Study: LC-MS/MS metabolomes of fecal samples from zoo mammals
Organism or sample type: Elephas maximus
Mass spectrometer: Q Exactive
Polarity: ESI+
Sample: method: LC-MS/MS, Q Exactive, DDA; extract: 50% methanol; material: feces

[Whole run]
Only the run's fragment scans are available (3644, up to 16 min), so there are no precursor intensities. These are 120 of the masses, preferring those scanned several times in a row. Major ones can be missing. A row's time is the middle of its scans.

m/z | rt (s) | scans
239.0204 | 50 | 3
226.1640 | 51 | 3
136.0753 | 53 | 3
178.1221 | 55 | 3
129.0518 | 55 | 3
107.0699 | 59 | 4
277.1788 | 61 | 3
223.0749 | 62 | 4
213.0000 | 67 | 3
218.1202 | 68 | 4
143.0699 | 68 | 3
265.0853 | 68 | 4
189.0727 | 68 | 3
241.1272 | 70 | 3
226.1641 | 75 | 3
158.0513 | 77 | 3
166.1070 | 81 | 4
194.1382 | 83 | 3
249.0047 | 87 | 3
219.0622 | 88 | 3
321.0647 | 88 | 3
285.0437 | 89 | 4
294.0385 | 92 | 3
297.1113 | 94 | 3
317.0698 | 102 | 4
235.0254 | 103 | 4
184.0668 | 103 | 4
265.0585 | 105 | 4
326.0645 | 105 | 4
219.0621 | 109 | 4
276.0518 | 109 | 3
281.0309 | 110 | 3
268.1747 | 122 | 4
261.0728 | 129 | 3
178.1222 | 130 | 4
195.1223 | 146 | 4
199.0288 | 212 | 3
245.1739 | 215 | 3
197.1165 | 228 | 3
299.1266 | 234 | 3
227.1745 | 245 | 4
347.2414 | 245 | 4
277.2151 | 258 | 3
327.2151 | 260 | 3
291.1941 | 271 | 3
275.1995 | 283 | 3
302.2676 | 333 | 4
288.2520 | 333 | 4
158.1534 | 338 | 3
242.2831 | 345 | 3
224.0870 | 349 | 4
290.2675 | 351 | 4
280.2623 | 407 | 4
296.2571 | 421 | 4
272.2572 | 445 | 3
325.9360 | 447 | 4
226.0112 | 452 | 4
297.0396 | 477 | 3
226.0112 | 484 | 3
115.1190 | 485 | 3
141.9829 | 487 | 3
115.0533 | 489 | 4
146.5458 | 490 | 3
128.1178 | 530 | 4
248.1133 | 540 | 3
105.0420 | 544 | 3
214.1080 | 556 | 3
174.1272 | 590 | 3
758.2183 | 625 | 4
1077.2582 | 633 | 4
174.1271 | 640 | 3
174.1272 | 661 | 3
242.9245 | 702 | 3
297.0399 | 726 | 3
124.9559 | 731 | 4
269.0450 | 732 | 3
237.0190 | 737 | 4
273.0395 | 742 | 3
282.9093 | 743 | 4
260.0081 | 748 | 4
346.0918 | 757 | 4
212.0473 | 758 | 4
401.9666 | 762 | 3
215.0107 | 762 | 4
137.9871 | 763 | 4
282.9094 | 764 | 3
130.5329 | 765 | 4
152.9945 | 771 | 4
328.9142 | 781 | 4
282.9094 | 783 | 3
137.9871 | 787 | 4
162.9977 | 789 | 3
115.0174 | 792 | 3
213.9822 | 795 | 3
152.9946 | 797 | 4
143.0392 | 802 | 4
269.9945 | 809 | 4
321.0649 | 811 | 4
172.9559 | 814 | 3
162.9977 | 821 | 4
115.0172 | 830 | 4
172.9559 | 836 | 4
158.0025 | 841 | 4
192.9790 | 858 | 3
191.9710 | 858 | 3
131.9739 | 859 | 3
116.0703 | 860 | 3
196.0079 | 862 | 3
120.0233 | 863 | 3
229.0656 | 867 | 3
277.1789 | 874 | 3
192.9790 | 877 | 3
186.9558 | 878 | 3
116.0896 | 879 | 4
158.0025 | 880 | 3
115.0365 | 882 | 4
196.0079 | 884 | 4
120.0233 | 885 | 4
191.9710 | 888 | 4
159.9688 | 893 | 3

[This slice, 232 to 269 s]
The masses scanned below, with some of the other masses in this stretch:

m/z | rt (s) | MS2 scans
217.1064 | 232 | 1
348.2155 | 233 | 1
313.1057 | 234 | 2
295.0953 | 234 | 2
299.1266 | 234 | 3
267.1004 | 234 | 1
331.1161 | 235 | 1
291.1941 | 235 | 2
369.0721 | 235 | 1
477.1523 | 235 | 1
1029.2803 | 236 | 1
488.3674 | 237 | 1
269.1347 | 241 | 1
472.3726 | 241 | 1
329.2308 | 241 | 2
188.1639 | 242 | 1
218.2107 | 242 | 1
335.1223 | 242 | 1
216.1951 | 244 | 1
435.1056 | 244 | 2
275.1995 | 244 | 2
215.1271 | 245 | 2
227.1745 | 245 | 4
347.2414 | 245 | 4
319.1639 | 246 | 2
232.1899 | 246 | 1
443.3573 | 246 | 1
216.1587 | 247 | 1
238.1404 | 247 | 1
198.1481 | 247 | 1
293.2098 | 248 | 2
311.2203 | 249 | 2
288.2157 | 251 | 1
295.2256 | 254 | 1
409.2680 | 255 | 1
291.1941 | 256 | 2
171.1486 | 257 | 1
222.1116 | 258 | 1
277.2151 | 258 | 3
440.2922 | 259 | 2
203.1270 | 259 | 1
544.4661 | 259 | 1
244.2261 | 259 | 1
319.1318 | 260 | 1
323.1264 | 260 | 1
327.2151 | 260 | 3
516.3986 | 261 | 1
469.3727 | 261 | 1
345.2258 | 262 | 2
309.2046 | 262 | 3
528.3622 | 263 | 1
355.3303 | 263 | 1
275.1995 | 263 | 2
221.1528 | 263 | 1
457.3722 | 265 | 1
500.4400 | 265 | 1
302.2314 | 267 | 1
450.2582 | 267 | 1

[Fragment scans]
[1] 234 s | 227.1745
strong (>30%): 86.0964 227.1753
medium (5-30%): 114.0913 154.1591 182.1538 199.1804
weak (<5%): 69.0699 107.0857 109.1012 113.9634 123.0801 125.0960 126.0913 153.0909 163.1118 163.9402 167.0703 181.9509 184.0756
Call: C12H23N2O2+; most likely C12H22N2O2 as [M+H]+. No structure assigned. Estimated probability 0.97. Class: Carboxylic acids and derivatives.
Possible structures for C12H22N2O2 [M+H]+ (probability): 51% Cyclo(L-leucyl-leucyl), CC(C)CC1NC(=O)C(CC(C)C)NC1=O; 4% Cyclo-(Leu-Ile), CCC(C)C1N=C(O)C(CC(C)C)N=C1O; 45% other
Fragment ions: m/z 227.1753 precursor; m/z 199.1804 C11H23N2O+ (loss of CO); m/z 182.1538 C11H20NO+ (loss of CH3NO); m/z 154.1591 C10H20N+ (loss of C2H3NO2); m/z 153.0909 C9H13O2+ (loss of C3H10N2); m/z 114.0913 C6H12NO+; m/z 86.0964 C5H12N+

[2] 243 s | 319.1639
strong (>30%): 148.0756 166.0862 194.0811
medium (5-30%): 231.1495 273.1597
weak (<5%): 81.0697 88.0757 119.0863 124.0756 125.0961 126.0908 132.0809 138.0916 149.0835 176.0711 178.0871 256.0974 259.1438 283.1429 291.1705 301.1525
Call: C17H23N2O4+; most likely C17H22N2O4 as [M+H]+. No structure assigned. Estimated probability 0.95.
Fragment ions: m/z 273.1597 C16H21N2O2+ (loss of CH2O2); m/z 259.1438 C15H19N2O2+ (loss of C2H4O2); m/z 231.1495 C14H19N2O+ (loss of C3H4O3); m/z 194.0811 C10H12NO3+; m/z 166.0862 C9H12NO2+; m/z 148.0756 C9H10NO+; m/z 88.0757 C4H10NO+

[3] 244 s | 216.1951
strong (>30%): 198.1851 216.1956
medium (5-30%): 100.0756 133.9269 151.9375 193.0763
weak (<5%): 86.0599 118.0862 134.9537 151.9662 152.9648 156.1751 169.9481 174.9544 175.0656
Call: C12H26NO2+; most likely C12H25NO2 as [M+H]+. No structure assigned. Estimated probability 0.92.
Fragment ions: m/z 216.1956 precursor; m/z 198.1851 C12H24NO+ (loss of H2O); m/z 100.0756 C5H10NO+

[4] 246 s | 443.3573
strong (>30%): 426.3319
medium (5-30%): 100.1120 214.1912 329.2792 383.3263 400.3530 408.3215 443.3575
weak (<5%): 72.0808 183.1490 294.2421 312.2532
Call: Composition C23H47N4O4+; not identified further. Estimated probability 0.98.
Fragment ions: m/z 443.3575 precursor; m/z 426.3319 C23H44N3O4+ (loss of NH3); m/z 408.3215 C23H42N3O3+ (loss of H2O + NH3); m/z 400.3530 C22H46N3O3+ (loss of HNCO); m/z 383.3263 C22H43N2O3+ (loss of CH4N2O); m/z 329.2792 C18H37N2O3+; m/z 214.1912 C11H24N3O+; m/z 183.1490 C10H19N2O+; m/z 100.1120 C6H14N+

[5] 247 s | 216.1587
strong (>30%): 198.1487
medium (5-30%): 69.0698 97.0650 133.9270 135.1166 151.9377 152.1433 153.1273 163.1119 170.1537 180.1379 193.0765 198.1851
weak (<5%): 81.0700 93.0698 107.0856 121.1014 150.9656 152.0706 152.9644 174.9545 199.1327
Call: C11H22NO3+; most likely C11H21NO3 as [M+H]+. No structure assigned. Estimated probability 0.91.
Possible structures for C11H21NO3 [M+H]+ (probability): 12% 11-amino-11-oxoundecanoic acid, NC(=O)CCCCCCCCCC(=O)O (in silico); 88% other
Fragment ions: m/z 199.1327 C11H19O3+ (loss of NH3); m/z 198.1487 C11H20NO2+ (loss of H2O); m/z 180.1379 C11H18NO+ (loss of 2 H2O); m/z 170.1537 C10H20NO+ (loss of CH2O2); m/z 163.1119 C11H15O+ (loss of 2 H2O + NH3); m/z 153.1273 C10H17O+ (loss of CH5NO2); m/z 152.1433 C10H18N+ (loss of CH2O2 + H2O); m/z 135.1166 C10H15+; m/z 97.0650 C6H9O+; m/z 69.0698 C5H9+

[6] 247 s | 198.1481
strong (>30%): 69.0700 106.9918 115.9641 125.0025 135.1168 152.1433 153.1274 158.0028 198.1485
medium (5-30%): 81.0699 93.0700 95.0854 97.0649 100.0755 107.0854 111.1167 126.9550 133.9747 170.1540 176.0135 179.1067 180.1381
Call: Comes out with scan 5, and together they fit one molecule, C11H21NO3, as [M+H]+ there and [M+H-H2O]+ here. So this ion is probably C11H20NO2+.
Fragment ions: m/z 198.1485 precursor; m/z 180.1381 C11H18NO+ (loss of H2O); m/z 170.1540 C10H20NO+ (loss of CO); m/z 153.1274 C10H17O+ (loss of CH3NO); m/z 152.1433 C10H18N+ (loss of CH2O2); m/z 135.1168 C10H15+ (loss of CH5NO2); m/z 111.1167 C8H15+ (loss of C3H5NO2); m/z 107.0854 C8H11+ (loss of C3H9NO2); m/z 100.0755 C5H10NO+ (loss of C6H10O); m/z 97.0649 C6H9O+; m/z 95.0854 C7H11+; m/z 93.0700 C7H9+; m/z 81.0699 C6H9+; m/z 69.0700 C5H9+

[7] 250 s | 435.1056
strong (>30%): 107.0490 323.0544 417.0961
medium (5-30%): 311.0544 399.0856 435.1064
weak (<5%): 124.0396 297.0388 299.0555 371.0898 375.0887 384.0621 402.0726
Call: Composition C24H19O8+; not identified further. Estimated probability 1.00.
Fragment ions: m/z 435.1064 precursor; m/z 417.0961 C24H17O7+ (loss of H2O); m/z 399.0856 C24H15O6+ (loss of 2 H2O); m/z 323.0544 C18H11O6+; m/z 311.0544 C17H11O6+; m/z 107.0490 C7H7O+

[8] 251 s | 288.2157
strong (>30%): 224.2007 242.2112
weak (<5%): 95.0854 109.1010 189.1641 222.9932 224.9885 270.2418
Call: Composition C15H30NO4+; not identified further. Estimated probability 1.00. Class: Carboxylic acids and derivatives.
Fragment ions: m/z 242.2112 C14H28NO2+ (loss of CH2O2); m/z 224.2007 C14H26NO+ (loss of CH2O2 + H2O)

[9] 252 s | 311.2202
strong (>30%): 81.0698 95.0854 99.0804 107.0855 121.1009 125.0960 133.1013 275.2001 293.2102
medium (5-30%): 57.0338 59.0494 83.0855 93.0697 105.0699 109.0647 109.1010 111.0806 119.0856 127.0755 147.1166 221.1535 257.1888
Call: Composition C18H31O4+; not identified further. Estimated probability 1.00.
Fragment ions: m/z 293.2102 C18H29O3+ (loss of H2O); m/z 275.2001 C18H27O2+ (loss of 2 H2O); m/z 221.1535 C14H21O2+ (loss of C4H10O2); m/z 147.1166 C11H15+; m/z 133.1013 C10H13+; m/z 127.0755 C7H11O2+; m/z 125.0960 C8H13O+; m/z 121.1009 C9H13+; m/z 119.0856 C9H11+; m/z 111.0806 C7H11O+; m/z 109.1010 C8H13+; m/z 109.0647 C7H9O+; m/z 107.0855 C8H11+; m/z 105.0699 C8H9+; m/z 99.0804 C6H11O+; m/z 95.0854 C7H11+; m/z 93.0697 C7H9+; m/z 83.0855 C6H11+; m/z 81.0698 C6H9+; m/z 59.0494 C3H7O+; m/z 57.0338 C3H5O+

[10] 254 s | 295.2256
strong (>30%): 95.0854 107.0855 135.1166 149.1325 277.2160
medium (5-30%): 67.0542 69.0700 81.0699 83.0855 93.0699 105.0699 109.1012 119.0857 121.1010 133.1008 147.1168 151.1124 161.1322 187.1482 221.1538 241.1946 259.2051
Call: Composition C18H31O3+; not identified further. Estimated probability 1.00.
Fragment ions: m/z 277.2160 C18H29O2+ (loss of H2O); m/z 259.2051 C18H27O+ (loss of 2 H2O); m/z 241.1946 C18H25+ (loss of 3 H2O); m/z 221.1538 C14H21O2+ (loss of C4H10O); m/z 161.1322 C12H17+; m/z 151.1124 C10H15O+; m/z 149.1325 C11H17+; m/z 147.1168 C11H15+; m/z 135.1166 C10H15+; m/z 133.1008 C10H13+; m/z 121.1010 C9H13+; m/z 119.0857 C9H11+; m/z 109.1012 C8H13+; m/z 107.0855 C8H11+; m/z 105.0699 C8H9+; m/z 95.0854 C7H11+; m/z 93.0699 C7H9+; m/z 83.0855 C6H11+; m/z 81.0699 C6H9+; m/z 69.0700 C5H9+; m/z 67.0542 C5H7+

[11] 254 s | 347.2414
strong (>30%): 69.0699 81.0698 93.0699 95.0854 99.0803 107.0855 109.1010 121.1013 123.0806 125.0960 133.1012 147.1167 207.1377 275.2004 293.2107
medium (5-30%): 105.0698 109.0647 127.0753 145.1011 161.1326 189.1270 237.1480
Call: C18H35O6+; most likely C18H34O6 as [M+H]+. No structure assigned. Estimated probability 0.92.
Fragment ions: m/z 293.2107 C18H29O3+ (loss of 3 H2O); m/z 275.2004 C18H27O2+; m/z 189.1270 C13H17O+; m/z 161.1326 C12H17+; m/z 147.1167 C11H15+; m/z 145.1011 C11H13+; m/z 133.1012 C10H13+; m/z 127.0753 C7H11O2+; m/z 125.0960 C8H13O+; m/z 123.0806 C8H11O+; m/z 121.1013 C9H13+; m/z 109.1010 C8H13+; m/z 109.0647 C7H9O+; m/z 107.0855 C8H11+; m/z 105.0698 C8H9+; m/z 99.0803 C6H11O+; m/z 95.0854 C7H11+; m/z 93.0699 C7H9+; m/z 81.0698 C6H9+; m/z 69.0699 C5H9+

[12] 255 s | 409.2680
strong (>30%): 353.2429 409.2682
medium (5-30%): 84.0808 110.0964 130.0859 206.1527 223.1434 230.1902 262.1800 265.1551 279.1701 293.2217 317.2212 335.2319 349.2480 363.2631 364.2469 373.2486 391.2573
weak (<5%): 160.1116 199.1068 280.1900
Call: C22H37N2O5+; most likely C22H36N2O5 as [M+H]+. No structure assigned. Estimated probability 0.82.
Fragment ions: m/z 409.2682 precursor; m/z 373.2486 C22H33N2O3+ (loss of 2 H2O); m/z 363.2631 C21H35N2O3+ (loss of CH2O2); m/z 353.2429 C19H33N2O4+ (loss of C3H4O); m/z 349.2480 C20H33N2O3+ (loss of C2H4O2); m/z 335.2319 C19H31N2O3+ (loss of C3H6O2); m/z 317.2212 C19H29N2O2+ (loss of C3H8O3); m/z 293.2217 C17H29N2O2+; m/z 279.1701 C15H23N2O3+; m/z 265.1551 C14H21N2O3+; m/z 262.1800 C16H24NO2+; m/z 230.1902 C16H24N+; m/z 223.1434 C12H19N2O2+; m/z 130.0859 C6H12NO2+; m/z 110.0964 C7H12N+; m/z 84.0808 C5H10N+

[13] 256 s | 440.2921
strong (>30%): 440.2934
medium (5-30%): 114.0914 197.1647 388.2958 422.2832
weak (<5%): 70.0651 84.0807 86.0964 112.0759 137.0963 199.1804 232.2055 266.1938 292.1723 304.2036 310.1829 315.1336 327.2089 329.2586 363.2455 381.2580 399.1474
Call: Composition C23H42N3O3S+; not identified further. Estimated probability 0.90.
Fragment ions: m/z 440.2934 precursor; m/z 422.2832 C23H40N3O2S+ (loss of H2O); m/z 388.2958 C23H38N3O2+; m/z 381.2580 C21H37N2O2S+ (loss of C2H5NO); m/z 363.2455 C21H35N2OS+ (loss of C2H7NO2); m/z 329.2586 C21H33N2O+; m/z 310.1829 C17H28NO2S+; m/z 292.1723 C17H26NOS+; m/z 266.1938 C16H28NS+; m/z 232.2055 C16H26N+; m/z 199.1804 C11H23N2O+; m/z 197.1647 C11H21N2O+; m/z 137.0963 C9H13O+; m/z 114.0914 C6H12NO+; m/z 112.0759 C6H10NO+; m/z 84.0807 C5H10N+; m/z 70.0651 C4H8N+

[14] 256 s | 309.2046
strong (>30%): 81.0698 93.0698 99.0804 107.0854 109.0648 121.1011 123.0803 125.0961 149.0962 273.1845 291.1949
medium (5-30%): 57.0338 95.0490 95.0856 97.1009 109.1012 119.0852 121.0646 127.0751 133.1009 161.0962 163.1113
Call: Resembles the [M+H-H2O]+ spectrum of FA 18:3;O2 (m/z 293.2111); the precursor differs by +O. Ion formula C18H29O4+. The formula is firmer than the structure.
Fragment ions: m/z 291.1949 C18H27O3+ (loss of H2O); m/z 163.1113 C11H15O+; m/z 161.0962 C11H13O+; m/z 149.0962 C10H13O+; m/z 133.1009 C10H13+; m/z 127.0751 C7H11O2+; m/z 125.0961 C8H13O+; m/z 123.0803 C8H11O+; m/z 121.1011 C9H13+; m/z 121.0646 C8H9O+; m/z 119.0852 C9H11+; m/z 109.1012 C8H13+; m/z 109.0648 C7H9O+; m/z 107.0854 C8H11+; m/z 99.0804 C6H11O+; m/z 97.1009 C7H13+; m/z 95.0856 C7H11+; m/z 95.0490 C6H7O+; m/z 93.0698 C7H9+; m/z 81.0698 C6H9+; m/z 57.0338 C3H5O+

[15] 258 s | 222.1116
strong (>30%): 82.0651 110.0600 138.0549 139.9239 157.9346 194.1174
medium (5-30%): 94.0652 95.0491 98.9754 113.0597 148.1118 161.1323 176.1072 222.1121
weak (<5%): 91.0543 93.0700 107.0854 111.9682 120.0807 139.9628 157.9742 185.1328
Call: Composition C12H16NO3+; not identified further. Estimated probability 0.99.
Fragment ions: m/z 222.1121 precursor; m/z 194.1174 C11H16NO2+ (loss of CO); m/z 176.1072 C11H14NO+ (loss of CH2O2); m/z 148.1118 C10H14N+ (loss of C2H2O3); m/z 138.0549 C7H8NO2+ (loss of C5H8O); m/z 113.0597 C6H9O2+; m/z 110.0600 C6H8NO+; m/z 95.0491 C6H7O+; m/z 94.0652 C6H8N+; m/z 82.0651 C5H8N+

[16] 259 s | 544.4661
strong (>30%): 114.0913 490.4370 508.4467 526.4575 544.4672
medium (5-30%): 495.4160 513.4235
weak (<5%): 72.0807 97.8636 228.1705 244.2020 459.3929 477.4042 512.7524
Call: C30H62N3O5+; most likely C30H61N3O5 as [M+H]+. No structure assigned. Estimated probability 0.71.
Fragment ions: m/z 544.4672 precursor; m/z 526.4575 C30H60N3O4+ (loss of H2O); m/z 508.4467 C30H58N3O3+ (loss of 2 H2O); m/z 495.4160 C29H55N2O4+; m/z 490.4370 C30H56N3O2+ (loss of 3 H2O); m/z 477.4042 C29H53N2O3+; m/z 114.0913 C6H12NO+

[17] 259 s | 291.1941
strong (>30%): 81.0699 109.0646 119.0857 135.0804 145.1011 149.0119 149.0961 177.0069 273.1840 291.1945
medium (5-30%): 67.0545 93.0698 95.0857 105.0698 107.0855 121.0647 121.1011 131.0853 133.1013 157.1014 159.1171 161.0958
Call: Composition C18H27O3+; not identified further. Estimated probability 1.00.
Fragment ions: m/z 291.1945 precursor; m/z 273.1840 C18H25O2+ (loss of H2O); m/z 161.0958 C11H13O+; m/z 159.1171 C12H15+; m/z 157.1014 C12H13+; m/z 149.0961 C10H13O+; m/z 145.1011 C11H13+; m/z 135.0804 C9H11O+; m/z 133.1013 C10H13+; m/z 131.0853 C10H11+; m/z 121.1011 C9H13+; m/z 121.0647 C8H9O+; m/z 119.0857 C9H11+; m/z 109.0646 C7H9O+; m/z 107.0855 C8H11+; m/z 105.0698 C8H9+; m/z 95.0857 C7H11+; m/z 93.0698 C7H9+; m/z 81.0699 C6H9+; m/z 67.0545 C5H7+

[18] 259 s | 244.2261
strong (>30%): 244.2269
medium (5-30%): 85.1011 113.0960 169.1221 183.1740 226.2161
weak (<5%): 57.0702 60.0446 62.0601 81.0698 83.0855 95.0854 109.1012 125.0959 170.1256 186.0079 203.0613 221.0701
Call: C14H30NO2+; most likely C14H29NO2 as [M+H]+. No structure assigned. Estimated probability 0.92.
Possible structures for C14H29NO2 [M+H]+ (probability): 12% CCCCCCC(=O)CCCCCNCCO (in silico); 88% other
Fragment ions: m/z 244.2269 precursor; m/z 226.2161 C14H28NO+ (loss of H2O); m/z 183.1740 C12H23O+ (loss of C2H7NO); m/z 113.0960 C7H13O+; m/z 109.1012 C8H13+; m/z 95.0854 C7H11+; m/z 85.1011 C6H13+; m/z 83.0855 C6H11+; m/z 81.0698 C6H9+; m/z 62.0601 C2H8NO+; m/z 60.0446 C2H6NO+

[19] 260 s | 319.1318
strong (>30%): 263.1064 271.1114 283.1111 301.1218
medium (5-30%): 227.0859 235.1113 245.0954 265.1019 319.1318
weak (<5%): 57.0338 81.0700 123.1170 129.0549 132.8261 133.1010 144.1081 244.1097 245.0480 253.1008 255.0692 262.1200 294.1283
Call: Composition C21H19O3+; not identified further. Estimated probability 0.98.
Fragment ions: m/z 319.1318 precursor; m/z 301.1218 C21H17O2+ (loss of H2O); m/z 283.1111 C21H15O+ (loss of 2 H2O); m/z 271.1114 C20H15O+ (loss of CH4O2); m/z 265.1019 C21H13+ (loss of 3 H2O); m/z 263.1064 C18H15O2+ (loss of C3H4O); m/z 245.0954 C18H13O+ (loss of C3H6O2); m/z 235.1113 C17H15O+ (loss of C4H4O2); m/z 227.0859 C18H11+ (loss of C3H8O3)

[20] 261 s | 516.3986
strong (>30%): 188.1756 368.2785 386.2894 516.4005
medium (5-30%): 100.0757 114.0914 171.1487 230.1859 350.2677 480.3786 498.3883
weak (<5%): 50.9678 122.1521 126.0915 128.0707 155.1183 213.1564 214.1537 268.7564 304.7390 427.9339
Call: C27H54N3O6+; most likely C27H53N3O6 as [M+H]+. No structure assigned. Estimated probability 0.84.
Fragment ions: m/z 516.4005 precursor; m/z 480.3786 C27H50N3O4+ (loss of 2 H2O); m/z 386.2894 C21H40NO5+; m/z 368.2785 C21H38NO4+; m/z 230.1859 C11H24N3O2+; m/z 188.1756 C9H22N3O+; m/z 171.1487 C9H19N2O+; m/z 155.1183 C8H15N2O+; m/z 114.0914 C6H12NO+; m/z 100.0757 C5H10NO+

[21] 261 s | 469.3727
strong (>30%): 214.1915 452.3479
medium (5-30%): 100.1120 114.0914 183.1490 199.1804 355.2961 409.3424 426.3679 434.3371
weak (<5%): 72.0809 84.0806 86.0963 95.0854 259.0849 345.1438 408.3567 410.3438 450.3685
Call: Best ion formula, uncertain: C25H49N4O4+. Estimated probability 0.87.
Fragment ions: m/z 452.3479 C25H46N3O4+ (loss of NH3); m/z 434.3371 C25H44N3O3+ (loss of H2O + NH3); m/z 426.3679 C24H48N3O3+ (loss of HNCO); m/z 409.3424 C24H45N2O3+ (loss of CH4N2O); m/z 355.2961 C20H39N2O3+; m/z 214.1915 C11H24N3O+; m/z 199.1804 C11H23N2O+; m/z 183.1490 C10H19N2O+; m/z 114.0914 C6H12NO+; m/z 100.1120 C6H14N+

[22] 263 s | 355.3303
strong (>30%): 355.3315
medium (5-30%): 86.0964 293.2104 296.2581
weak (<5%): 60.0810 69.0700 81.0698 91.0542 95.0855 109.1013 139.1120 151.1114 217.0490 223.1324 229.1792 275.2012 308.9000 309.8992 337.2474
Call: Best ion formula, uncertain: C21H43N2O2+. Estimated probability 0.51.
Fragment ions: m/z 355.3315 precursor; m/z 296.2581 C18H34NO2+ (loss of C3H9N); m/z 95.0855 C7H11+; m/z 86.0964 C5H12N+; m/z 69.0700 C5H9+

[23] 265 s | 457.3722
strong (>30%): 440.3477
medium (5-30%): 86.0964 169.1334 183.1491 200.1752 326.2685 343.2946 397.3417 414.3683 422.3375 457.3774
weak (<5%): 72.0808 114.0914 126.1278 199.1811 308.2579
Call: Formula only (level 4): ion C24H49N4O4+; adduct uncertain.
Fragment ions: m/z 457.3774 precursor; m/z 440.3477 C24H46N3O4+ (loss of NH3); m/z 422.3375 C24H44N3O3+ (loss of H2O + NH3); m/z 414.3683 C23H48N3O3+ (loss of HNCO); m/z 397.3417 C23H45N2O3+ (loss of CH4N2O); m/z 343.2946 C19H39N2O3+; m/z 326.2685 C19H36NO3+; m/z 200.1752 C10H22N3O+; m/z 183.1491 C10H19N2O+; m/z 169.1334 C9H17N2O+; m/z 86.0964 C5H12N+

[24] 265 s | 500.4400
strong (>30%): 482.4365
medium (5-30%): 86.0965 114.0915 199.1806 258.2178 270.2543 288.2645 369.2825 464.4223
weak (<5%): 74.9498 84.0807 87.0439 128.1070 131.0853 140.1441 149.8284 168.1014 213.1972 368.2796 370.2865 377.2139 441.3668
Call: C28H58N3O4+; most likely C28H57N3O4 as [M+H]+. No structure assigned.

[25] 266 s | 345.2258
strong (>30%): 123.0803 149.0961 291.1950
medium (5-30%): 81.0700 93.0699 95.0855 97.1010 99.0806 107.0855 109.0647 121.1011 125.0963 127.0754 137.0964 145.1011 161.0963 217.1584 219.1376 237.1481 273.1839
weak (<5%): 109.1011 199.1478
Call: C18H33O6+; most likely C18H32O6 as [M+H]+. No structure assigned. Estimated probability 0.96.
Possible structures for C18H32O6 [M+H]+ (probability): 10% delta14-9-PhytoF, CCC(O)C=CC(O)C1CC(O)C(CCCCCCCC(=O)O)O1; 5% delta14-10-PhytoF, CCC(O)C=CC1OC(C(O)CCCCCCCC(=O)O)CC1O; 5% FA 18:2+4O, CCC(O)C1CC(O)C(C=CC(O)CCCCCCCC(=O)O)O1; 80% other
Fragment ions: m/z 291.1950 C18H27O3+ (loss of 3 H2O); m/z 273.1839 C18H25O2+; m/z 217.1584 C15H21O+; m/z 199.1478 C15H19+; m/z 161.0963 C11H13O+; m/z 149.0961 C10H13O+; m/z 145.1011 C11H13+; m/z 137.0964 C9H13O+; m/z 127.0754 C7H11O2+; m/z 125.0963 C8H13O+; m/z 123.0803 C8H11O+; m/z 121.1011 C9H13+; m/z 109.1011 C8H13+; m/z 109.0647 C7H9O+; m/z 107.0855 C8H11+; m/z 99.0806 C6H11O+; m/z 97.1010 C7H13+; m/z 95.0855 C7H11+; m/z 93.0699 C7H9+; m/z 81.0700 C6H9+

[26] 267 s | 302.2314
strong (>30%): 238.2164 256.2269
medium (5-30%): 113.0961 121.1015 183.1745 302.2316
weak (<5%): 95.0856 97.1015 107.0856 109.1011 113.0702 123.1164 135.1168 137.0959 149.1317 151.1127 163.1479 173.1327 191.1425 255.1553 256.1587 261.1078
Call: C16H32NO4+; most likely C16H31NO4 as [M+H]+. No structure assigned. Estimated probability 0.92.
Fragment ions: m/z 302.2316 precursor; m/z 256.2269 C15H30NO2+ (loss of CH2O2); m/z 238.2164 C15H28NO+ (loss of CH2O2 + H2O); m/z 183.1745 C12H23O+; m/z 121.1015 C9H13+; m/z 113.0961 C7H13O+

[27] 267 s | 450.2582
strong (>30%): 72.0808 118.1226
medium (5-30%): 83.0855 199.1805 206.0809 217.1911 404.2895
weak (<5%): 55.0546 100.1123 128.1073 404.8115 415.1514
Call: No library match. Ranked ion formulas (unconfirmed): C23H36N3O6+ 0.60. The first would be C23H35N3O6 as [M+H]+. Under C23H36N3O6+: fragments: 217.1911 C11H25N2O2+, 206.0809 C11H12NO3+, 199.1805 C11H23N2O+, 118.1226 C6H16NO+, 83.0855 C6H11+, 72.0808 C4H10N+.

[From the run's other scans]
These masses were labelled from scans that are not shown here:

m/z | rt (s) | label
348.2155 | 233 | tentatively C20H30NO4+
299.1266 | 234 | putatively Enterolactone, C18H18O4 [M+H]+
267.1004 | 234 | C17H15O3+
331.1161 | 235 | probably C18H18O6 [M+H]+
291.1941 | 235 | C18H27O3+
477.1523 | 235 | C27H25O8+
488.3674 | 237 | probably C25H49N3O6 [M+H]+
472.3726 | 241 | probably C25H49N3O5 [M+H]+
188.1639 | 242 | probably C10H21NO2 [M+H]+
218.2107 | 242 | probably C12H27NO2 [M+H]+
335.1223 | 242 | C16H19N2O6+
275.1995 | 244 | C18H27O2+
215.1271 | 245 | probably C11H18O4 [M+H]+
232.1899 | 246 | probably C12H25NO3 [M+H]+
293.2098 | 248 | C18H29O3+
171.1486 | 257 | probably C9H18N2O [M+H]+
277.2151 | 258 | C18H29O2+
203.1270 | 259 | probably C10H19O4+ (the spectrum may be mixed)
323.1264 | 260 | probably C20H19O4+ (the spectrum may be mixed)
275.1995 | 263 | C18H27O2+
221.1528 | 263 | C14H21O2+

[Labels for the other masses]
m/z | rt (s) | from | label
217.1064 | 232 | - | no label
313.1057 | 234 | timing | probably [M+H-H2O]+ of the molecule that gives 331.1161 (C18H18O6)
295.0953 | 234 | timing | probably [M+H-2H2O]+ of the molecule that gives 331.1161 (C18H18O6)
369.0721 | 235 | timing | probably [M+K]+ of the molecule that gives 331.1161 (C18H18O6)
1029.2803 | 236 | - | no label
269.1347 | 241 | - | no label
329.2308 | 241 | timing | probably [M+H-H2O]+ of the molecule that gives 347.2414 (C18H34O6)
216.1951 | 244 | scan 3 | probably C12H25NO2 [M+H]+
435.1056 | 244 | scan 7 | C24H19O8+
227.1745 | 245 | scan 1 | probably C12H22N2O2 [M+H]+
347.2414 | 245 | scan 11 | probably C18H34O6 [M+H]+
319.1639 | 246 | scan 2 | probably C17H22N2O4 [M+H]+
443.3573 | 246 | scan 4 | C23H47N4O4+
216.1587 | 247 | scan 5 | probably C11H21NO3 [M+H]+
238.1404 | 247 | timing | probably [M+Na]+ of the molecule that gives 216.1587 (C11H21NO3)
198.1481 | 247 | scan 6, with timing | probably [M+H-H2O]+ of the molecule that gives 216.1587 (C11H21NO3)
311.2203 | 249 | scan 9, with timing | probably [M+H-2H2O]+ of the molecule that gives 347.2414 (C18H34O6)
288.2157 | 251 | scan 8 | C15H30NO4+
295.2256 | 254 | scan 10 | C18H31O3+
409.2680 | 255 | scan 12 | probably C22H36N2O5 [M+H]+
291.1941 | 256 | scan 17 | C18H27O3+
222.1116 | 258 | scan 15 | C12H16NO3+
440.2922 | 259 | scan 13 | C23H42N3O3S+
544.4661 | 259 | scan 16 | probably C30H61N3O5 [M+H]+
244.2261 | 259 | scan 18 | probably C14H29NO2 [M+H]+
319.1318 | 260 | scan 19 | C21H19O3+
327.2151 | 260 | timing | probably [M+H-H2O]+ of the molecule that gives 345.2258 (C18H32O6)
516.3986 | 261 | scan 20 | probably C27H53N3O6 [M+H]+
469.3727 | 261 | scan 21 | tentatively C25H49N4O4+
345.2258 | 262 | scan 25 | probably C18H32O6 [M+H]+
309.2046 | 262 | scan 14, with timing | probably [M+H-2H2O]+ of the molecule that gives 345.2258 (C18H32O6)
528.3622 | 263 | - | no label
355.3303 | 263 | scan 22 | tentatively C21H43N2O2+
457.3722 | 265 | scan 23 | C24H49N4O4+
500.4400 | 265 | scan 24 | probably C28H57N3O4 [M+H]+
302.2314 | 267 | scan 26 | probably C16H31NO4 [M+H]+
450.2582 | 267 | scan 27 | no label

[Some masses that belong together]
- At 235 s, 4 masses probably come from one molecule, C18H18O6: 331.1161 [M+H]+, 369.0721 [M+K]+, 313.1057 [M+H-H2O]+ and 295.0953 [M+H-2H2O]+.
- At 245 s, 3 masses probably come from one molecule, C18H34O6: 347.2414 [M+H]+, 329.2308 [M+H-H2O]+ and 311.2203 [M+H-2H2O]+.
- At 247 s, 3 masses probably come from one molecule, C11H21NO3: 216.1587 [M+H]+, 238.1404 [M+Na]+ and 198.1481 [M+H-H2O]+.
- At 262 s, 3 masses probably come from one molecule, C18H32O6: 345.2258 [M+H]+, 327.2151 [M+H-H2O]+ and 309.2046 [M+H-2H2O]+.